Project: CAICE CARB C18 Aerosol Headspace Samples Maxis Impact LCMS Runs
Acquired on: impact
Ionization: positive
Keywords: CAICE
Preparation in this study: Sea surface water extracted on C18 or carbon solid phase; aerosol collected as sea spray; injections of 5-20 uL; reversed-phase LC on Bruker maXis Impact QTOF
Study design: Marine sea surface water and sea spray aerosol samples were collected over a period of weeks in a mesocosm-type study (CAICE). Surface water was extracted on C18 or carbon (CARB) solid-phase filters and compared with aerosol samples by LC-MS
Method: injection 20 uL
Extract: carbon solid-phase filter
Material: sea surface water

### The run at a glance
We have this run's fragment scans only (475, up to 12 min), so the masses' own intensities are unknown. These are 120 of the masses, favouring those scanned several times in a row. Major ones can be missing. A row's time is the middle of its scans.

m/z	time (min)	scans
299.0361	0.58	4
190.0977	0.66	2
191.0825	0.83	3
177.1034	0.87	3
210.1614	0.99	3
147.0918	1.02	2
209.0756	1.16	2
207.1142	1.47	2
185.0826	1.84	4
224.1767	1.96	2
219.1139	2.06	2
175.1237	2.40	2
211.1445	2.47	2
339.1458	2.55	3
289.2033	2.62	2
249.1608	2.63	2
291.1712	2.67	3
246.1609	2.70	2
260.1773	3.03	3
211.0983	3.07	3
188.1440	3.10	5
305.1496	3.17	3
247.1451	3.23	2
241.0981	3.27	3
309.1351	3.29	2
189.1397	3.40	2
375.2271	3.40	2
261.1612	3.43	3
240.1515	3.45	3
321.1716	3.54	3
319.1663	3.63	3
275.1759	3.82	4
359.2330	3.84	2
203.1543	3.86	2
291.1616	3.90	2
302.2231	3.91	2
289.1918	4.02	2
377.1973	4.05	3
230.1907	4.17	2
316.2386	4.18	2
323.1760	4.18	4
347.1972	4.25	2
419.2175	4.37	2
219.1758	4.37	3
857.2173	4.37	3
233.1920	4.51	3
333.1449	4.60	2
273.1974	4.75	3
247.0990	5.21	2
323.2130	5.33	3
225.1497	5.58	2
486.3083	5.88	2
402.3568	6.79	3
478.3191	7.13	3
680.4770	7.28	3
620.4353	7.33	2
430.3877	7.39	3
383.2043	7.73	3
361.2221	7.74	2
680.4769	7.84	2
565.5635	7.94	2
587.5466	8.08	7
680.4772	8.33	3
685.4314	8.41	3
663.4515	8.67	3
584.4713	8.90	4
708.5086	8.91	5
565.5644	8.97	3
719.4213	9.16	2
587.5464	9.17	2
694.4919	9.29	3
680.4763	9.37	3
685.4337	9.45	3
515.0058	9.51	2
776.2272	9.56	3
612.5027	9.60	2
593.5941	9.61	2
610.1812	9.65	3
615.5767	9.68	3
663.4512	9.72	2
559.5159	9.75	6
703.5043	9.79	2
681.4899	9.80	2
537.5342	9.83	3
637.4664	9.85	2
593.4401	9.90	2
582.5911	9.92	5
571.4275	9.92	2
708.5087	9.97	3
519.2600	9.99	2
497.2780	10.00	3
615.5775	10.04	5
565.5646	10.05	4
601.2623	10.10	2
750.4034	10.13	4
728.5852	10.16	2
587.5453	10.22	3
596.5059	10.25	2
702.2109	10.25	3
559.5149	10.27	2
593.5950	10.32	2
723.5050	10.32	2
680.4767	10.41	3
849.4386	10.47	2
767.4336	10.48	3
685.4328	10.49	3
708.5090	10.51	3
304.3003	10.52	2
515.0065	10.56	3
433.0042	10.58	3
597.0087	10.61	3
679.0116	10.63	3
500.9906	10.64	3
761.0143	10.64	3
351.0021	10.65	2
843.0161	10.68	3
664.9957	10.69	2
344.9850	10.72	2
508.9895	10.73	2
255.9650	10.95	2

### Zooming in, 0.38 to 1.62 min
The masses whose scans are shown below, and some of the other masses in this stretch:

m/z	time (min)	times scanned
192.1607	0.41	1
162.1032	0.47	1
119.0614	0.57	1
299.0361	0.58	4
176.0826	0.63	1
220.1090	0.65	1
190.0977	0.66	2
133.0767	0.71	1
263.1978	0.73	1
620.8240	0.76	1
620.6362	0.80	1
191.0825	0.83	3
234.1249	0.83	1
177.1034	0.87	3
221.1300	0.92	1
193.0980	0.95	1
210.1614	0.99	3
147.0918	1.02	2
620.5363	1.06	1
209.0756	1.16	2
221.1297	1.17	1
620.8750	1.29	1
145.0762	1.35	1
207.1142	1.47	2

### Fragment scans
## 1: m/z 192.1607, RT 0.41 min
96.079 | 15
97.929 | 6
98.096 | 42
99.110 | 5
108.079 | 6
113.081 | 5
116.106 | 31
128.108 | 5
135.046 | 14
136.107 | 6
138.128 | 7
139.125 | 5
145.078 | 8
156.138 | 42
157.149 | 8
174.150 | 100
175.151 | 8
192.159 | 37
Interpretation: [M+H]+ of C9H21NO3; best candidate, uncertain: Triisopropanolamine, CC(O)CN(CC(C)O)CC(C)O.
Structure candidates for C9H21NO3 [M+H]+, most likely first: 0.61 Triisopropanolamine, CC(O)CN(CC(C)O)CC(C)O | 0.39 other

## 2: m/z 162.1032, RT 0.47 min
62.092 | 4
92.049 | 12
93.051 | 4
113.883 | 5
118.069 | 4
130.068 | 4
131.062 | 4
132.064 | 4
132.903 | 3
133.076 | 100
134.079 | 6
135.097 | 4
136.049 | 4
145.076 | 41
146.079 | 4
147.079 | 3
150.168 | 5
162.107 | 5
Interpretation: [M+H]+ of C9H11N3; best candidate, uncertain: 2-(1H-benzimidazol-2-yl)ethanamine, NCCc1nc2ccccc2[nH]1. A better scan would help confirm this.
Structure candidates for C9H11N3 [M+H]+, most likely first: 0.58 2-(1H-benzimidazol-2-yl)ethanamine, NCCc1nc2ccccc2[nH]1 | 0.42 other

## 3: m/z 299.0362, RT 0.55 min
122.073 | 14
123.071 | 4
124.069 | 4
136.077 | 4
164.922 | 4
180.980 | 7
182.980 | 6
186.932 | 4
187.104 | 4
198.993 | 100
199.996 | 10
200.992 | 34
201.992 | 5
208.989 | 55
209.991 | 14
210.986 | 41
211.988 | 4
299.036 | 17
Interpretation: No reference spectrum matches. Formula: undetermined.

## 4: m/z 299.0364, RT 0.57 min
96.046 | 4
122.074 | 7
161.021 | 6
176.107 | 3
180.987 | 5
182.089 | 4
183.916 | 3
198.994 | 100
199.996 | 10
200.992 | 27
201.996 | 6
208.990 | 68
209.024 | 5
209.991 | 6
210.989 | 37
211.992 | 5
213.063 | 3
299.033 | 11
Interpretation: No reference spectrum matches. Formula: undetermined.

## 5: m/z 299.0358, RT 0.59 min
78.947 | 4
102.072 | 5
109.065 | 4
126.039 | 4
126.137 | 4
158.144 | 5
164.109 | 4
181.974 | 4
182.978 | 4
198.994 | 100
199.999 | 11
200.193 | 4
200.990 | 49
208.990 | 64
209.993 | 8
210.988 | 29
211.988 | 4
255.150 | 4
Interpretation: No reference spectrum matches. Formula: undetermined.

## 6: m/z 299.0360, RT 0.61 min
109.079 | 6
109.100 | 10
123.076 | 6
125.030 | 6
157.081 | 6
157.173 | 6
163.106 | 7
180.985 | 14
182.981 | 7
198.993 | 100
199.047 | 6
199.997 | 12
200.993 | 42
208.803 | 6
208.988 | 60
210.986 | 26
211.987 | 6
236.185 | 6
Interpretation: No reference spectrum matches. Ranked ion formulas (unconfirmed): C8H15N2O6S2+ 0.10.

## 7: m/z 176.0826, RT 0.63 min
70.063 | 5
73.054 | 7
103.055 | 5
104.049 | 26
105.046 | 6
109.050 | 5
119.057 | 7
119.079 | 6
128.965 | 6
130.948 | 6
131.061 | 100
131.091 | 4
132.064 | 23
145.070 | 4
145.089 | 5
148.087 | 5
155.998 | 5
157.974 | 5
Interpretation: C9H10N3O+; most likely C9H9N3O as [M+H]+. No structure assigned. A better scan would help confirm this.
Structure candidates for C9H9N3O [M+H]+, most likely first: 0.41 N-(1H-benzimidazol-2-ylmethyl)formamide, O=CNCc1nc2ccccc2[nH]1 | 0.04 N-(2H-quinazolin-3-yl)formamide, O=CNN1C=c2ccccc2=NC1 | 0.55 other

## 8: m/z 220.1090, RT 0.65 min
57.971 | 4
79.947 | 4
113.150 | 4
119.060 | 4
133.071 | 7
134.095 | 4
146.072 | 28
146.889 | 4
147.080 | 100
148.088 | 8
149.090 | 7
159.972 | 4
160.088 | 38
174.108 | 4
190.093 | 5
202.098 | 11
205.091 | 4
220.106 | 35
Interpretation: Fragment formulas: 160.088 C9H10N3+, 147.080 C10H11O+. Tentative composition C11H14N3O2+.

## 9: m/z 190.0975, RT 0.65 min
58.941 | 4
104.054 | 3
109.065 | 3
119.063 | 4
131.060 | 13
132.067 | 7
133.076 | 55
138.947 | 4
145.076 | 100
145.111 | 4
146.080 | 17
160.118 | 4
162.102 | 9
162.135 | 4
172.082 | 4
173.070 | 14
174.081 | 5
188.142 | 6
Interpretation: Peaks explained: 173.070 C10H9N2O+, 145.076 C9H9N2+, 133.076 C8H9N2+, 131.060 C8H7N2+. C10H12N3O+; most likely C10H11N3O as [M+H]+. No structure assigned.

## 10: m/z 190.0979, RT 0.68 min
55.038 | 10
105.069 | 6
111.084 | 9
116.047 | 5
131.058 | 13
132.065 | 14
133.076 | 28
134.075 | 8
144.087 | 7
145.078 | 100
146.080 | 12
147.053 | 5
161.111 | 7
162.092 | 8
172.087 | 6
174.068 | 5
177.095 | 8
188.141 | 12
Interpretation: C10H12N3O+; most likely C10H11N3O as [M+H]+. No structure assigned. A better scan would help confirm this.

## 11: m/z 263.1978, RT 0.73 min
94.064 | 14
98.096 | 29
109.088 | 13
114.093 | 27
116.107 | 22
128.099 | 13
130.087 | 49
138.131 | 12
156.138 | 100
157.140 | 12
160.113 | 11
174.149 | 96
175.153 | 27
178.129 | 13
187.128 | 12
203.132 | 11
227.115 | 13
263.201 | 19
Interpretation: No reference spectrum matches. Formula: undetermined. Fragments with one fitting formula: 98.096 C6H12N+.

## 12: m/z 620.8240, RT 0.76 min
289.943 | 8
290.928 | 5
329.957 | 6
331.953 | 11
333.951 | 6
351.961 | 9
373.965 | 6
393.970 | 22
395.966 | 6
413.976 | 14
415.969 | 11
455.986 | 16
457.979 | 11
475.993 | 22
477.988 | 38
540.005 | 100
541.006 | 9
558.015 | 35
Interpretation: Likely inorganic or metal-containing ion.

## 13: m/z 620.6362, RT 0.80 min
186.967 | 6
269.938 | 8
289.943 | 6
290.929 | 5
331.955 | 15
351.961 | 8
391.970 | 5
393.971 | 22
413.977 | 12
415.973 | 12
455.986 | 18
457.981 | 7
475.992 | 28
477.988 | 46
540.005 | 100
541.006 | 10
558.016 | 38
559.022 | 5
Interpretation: Likely inorganic or metal-containing ion. A better scan would help confirm this.

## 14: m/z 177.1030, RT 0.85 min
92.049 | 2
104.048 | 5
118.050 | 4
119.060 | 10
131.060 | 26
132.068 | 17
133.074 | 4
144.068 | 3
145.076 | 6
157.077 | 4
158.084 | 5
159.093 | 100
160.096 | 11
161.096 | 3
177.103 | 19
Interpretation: C10H13N2O+; most likely C10H12N2O as [M+H]+. No structure assigned. A better scan would help confirm this.
Structure candidates for C10H12N2O [M+H]+, most likely first: 0.28 3-(1H-benzimidazol-2-yl)propan-1-ol, OCCCc1nc2ccccc2[nH]1 | 0.72 other

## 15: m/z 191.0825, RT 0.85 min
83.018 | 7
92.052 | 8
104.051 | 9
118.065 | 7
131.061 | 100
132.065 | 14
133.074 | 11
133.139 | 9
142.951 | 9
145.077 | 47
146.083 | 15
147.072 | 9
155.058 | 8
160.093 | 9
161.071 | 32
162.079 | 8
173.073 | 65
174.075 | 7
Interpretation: Fragment formulas: 173.073 C10H9N2O+, 145.077 C9H9N2+, 131.061 C8H7N2+, 104.051 C7H6N+. Level 3: C10H10N2O2 | [M+H]+ | Procodazole or isomer | O=C(O)CCc1nc2ccccc2[nH]1. (Organoheterocyclic compounds / Benzimidazoles)

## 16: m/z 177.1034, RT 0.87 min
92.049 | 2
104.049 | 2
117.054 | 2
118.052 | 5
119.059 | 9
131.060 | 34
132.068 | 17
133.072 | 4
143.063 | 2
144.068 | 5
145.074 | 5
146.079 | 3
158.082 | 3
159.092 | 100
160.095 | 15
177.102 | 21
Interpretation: Tentative composition C10H13N2O+. A better scan would help confirm this.
Structure candidates for C10H12N2O [M+H]+, most likely first: 0.24 3-(1H-benzimidazol-2-yl)propan-1-ol, OCCCc1nc2ccccc2[nH]1 | 0.76 other

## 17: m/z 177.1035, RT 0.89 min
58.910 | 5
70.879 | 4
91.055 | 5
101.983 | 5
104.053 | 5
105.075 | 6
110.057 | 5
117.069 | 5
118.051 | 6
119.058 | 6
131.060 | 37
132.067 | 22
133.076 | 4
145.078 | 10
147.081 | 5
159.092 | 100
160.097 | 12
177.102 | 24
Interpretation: C10H13N2O+; most likely C10H12N2O as [M+H]+. No structure assigned. A better scan would help confirm this.
Structure candidates for C10H12N2O [M+H]+, most likely first: 0.32 3-(1H-benzimidazol-2-yl)propan-1-ol, OCCCc1nc2ccccc2[nH]1 | 0.68 other

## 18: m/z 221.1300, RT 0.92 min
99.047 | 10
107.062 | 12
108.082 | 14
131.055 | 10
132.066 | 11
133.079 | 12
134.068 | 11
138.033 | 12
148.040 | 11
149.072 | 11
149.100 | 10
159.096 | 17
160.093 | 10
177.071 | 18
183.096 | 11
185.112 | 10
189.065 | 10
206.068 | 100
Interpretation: Tentative composition C12H17N2O2+. A better scan would help confirm this. Some main peaks are unassigned, so the spectrum may be mixed.

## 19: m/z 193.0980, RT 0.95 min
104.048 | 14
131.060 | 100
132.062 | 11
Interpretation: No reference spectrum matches. Ranked ion formulas (unconfirmed): C10H13N2O2+ 0.30.

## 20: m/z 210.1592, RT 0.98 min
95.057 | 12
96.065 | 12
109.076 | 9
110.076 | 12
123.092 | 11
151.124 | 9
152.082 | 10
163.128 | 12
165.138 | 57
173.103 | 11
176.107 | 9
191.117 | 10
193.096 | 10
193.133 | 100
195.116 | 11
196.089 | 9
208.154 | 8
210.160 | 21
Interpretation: Peaks explained: 193.133 C11H17N2O+, 165.138 C10H17N2+. C11H20N3O+; most likely C11H19N3O as [M+H]+. No structure assigned.

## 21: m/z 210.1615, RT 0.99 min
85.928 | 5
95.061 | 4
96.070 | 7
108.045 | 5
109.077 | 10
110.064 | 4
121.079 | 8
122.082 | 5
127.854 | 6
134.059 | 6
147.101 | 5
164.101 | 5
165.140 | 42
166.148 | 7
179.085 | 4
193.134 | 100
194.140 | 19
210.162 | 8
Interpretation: C11H20N3O+; most likely C11H19N3O as [M+H]+. No structure assigned. A better scan would help confirm this.

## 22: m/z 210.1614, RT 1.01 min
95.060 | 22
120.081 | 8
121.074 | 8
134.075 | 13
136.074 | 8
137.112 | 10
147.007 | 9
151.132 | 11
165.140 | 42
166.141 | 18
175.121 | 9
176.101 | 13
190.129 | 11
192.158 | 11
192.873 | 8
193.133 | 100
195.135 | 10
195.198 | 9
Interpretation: C11H20N3O+; most likely C11H19N3O as [M+H]+. No structure assigned. A better scan would help confirm this.

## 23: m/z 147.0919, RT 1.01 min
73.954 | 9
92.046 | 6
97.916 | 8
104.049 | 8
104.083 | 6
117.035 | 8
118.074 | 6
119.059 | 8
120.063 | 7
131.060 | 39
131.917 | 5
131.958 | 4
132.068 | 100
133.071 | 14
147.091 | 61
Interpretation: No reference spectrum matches. Ranked ion formulas (unconfirmed): C9H11N2+ 0.63. The first would be C9H10N2 as [M+H]+. Assuming C9H11N2+: assigned ions: 131.060 C8H7N2+, 119.059 C7H7N2+, 104.049 C7H6N+.

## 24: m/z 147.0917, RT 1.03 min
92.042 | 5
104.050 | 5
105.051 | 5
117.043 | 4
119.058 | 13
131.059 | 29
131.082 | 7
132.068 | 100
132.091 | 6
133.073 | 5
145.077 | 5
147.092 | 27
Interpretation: Peaks explained: 131.059 C8H7N2+, 117.043 C7H5N2+, 104.050 C7H6N+. [M+H]+ of C9H10N2; best candidate, uncertain: 2-Ethylbenzimidazole, CCc1nc2ccccc2[nH]1.
Structure candidates for C9H10N2 [M+H]+, most likely first: 0.63 2-Ethylbenzimidazole, CCc1nc2ccccc2[nH]1 | 0.37 other

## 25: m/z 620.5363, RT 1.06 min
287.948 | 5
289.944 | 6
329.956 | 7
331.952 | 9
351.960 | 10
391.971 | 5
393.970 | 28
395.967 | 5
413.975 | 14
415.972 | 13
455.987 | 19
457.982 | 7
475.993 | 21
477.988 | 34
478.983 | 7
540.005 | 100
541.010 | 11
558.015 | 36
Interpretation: Likely inorganic or metal-containing ion.

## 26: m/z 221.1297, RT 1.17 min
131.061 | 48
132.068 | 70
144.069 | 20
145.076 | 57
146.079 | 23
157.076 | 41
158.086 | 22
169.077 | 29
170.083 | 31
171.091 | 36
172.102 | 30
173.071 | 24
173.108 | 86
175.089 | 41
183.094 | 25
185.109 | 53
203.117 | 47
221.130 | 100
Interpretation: Assigned product ions: 203.117 C12H15N2O+, 185.109 C12H13N2+, 173.108 C11H13N2+, 157.076 C10H9N2+, 145.076 C9H9N2+, 131.061 C8H7N2+. Tentative composition C12H17N2O2+.

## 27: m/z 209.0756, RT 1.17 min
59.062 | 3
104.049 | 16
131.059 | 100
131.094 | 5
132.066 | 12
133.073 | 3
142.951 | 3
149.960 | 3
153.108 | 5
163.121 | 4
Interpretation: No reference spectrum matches. Ranked ion formulas (unconfirmed): C6H13N2O6+ 0.26.

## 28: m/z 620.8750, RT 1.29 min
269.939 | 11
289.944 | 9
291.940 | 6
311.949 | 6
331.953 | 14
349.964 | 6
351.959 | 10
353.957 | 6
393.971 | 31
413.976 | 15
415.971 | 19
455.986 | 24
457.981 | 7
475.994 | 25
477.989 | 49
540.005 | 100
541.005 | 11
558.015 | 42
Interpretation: Likely inorganic or metal-containing ion.

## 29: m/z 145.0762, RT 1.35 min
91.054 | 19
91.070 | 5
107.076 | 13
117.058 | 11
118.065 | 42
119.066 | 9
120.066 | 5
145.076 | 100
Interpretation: Peaks explained: 118.065 C8H8N+, 91.054 C7H7+. C9H9N2+; most likely C9H8N2 as [M+H]+. No structure assigned.
Structure candidates for C9H8N2 [M+H]+, most likely first: 0.16 4-Phenylimidazole, c1ccc(-c2cnc[nH]2)cc1 | 0.06 1H-indol-3-ylmethanimine, N=Cc1c[nH]c2ccccc12 | 0.03 Benzodiazepine, C1=Cc2ccccc2NN=C1 | 0.75 other

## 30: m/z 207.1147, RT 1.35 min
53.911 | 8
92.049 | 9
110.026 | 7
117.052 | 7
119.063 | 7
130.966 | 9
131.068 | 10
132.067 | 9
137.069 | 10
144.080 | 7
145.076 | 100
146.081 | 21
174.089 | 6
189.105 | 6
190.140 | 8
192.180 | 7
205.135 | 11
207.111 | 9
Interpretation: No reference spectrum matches. Ranked ion formulas (unconfirmed): C9H20O3P+ 0.30.

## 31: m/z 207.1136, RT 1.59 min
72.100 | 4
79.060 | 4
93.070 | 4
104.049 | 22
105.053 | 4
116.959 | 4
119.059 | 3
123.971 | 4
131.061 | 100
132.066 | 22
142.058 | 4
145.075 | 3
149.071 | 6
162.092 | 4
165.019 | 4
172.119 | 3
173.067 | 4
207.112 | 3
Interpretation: Fragment formulas: 149.071 C8H9N2O+, 131.061 C8H7N2+, 104.049 C7H6N+. Tentative composition C11H15N2O2+.

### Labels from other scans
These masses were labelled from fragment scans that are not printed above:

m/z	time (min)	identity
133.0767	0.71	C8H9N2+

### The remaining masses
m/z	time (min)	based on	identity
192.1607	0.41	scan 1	tentatively Triisopropanolamine, C9H21NO3 [M+H]+, usually a lab contaminant
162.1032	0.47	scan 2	tentatively 2-(1H-benzimidazol-2-yl)ethanamine, C9H11N3 [M+H]+
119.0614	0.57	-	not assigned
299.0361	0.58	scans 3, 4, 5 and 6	not assigned
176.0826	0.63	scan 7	probably C9H9N3O [M+H]+
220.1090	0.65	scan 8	tentatively C11H14N3O2+
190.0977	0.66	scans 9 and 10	probably C10H11N3O [M+H]+
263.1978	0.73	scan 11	not assigned
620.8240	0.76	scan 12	probably an inorganic or metal-containing ion
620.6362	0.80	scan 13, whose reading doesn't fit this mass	not assigned
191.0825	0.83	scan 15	tentatively Procodazole or an isomer, C10H10N2O2 [M+H]+
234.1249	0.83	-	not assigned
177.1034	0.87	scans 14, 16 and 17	probably C10H12N2O [M+H]+
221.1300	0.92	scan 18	tentatively C12H17N2O2+ (the spectrum may be mixed)
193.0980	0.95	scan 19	not assigned
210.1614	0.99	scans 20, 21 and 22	probably C11H19N3O [M+H]+
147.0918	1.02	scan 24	tentatively 2-Ethylbenzimidazole, C9H10N2 [M+H]+
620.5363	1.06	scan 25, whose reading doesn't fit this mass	not assigned
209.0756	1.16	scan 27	not assigned
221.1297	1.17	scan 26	tentatively C12H17N2O2+
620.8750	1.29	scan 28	probably an inorganic or metal-containing ion
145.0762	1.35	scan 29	probably C9H8N2 [M+H]+
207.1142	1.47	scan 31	tentatively C11H15N2O2+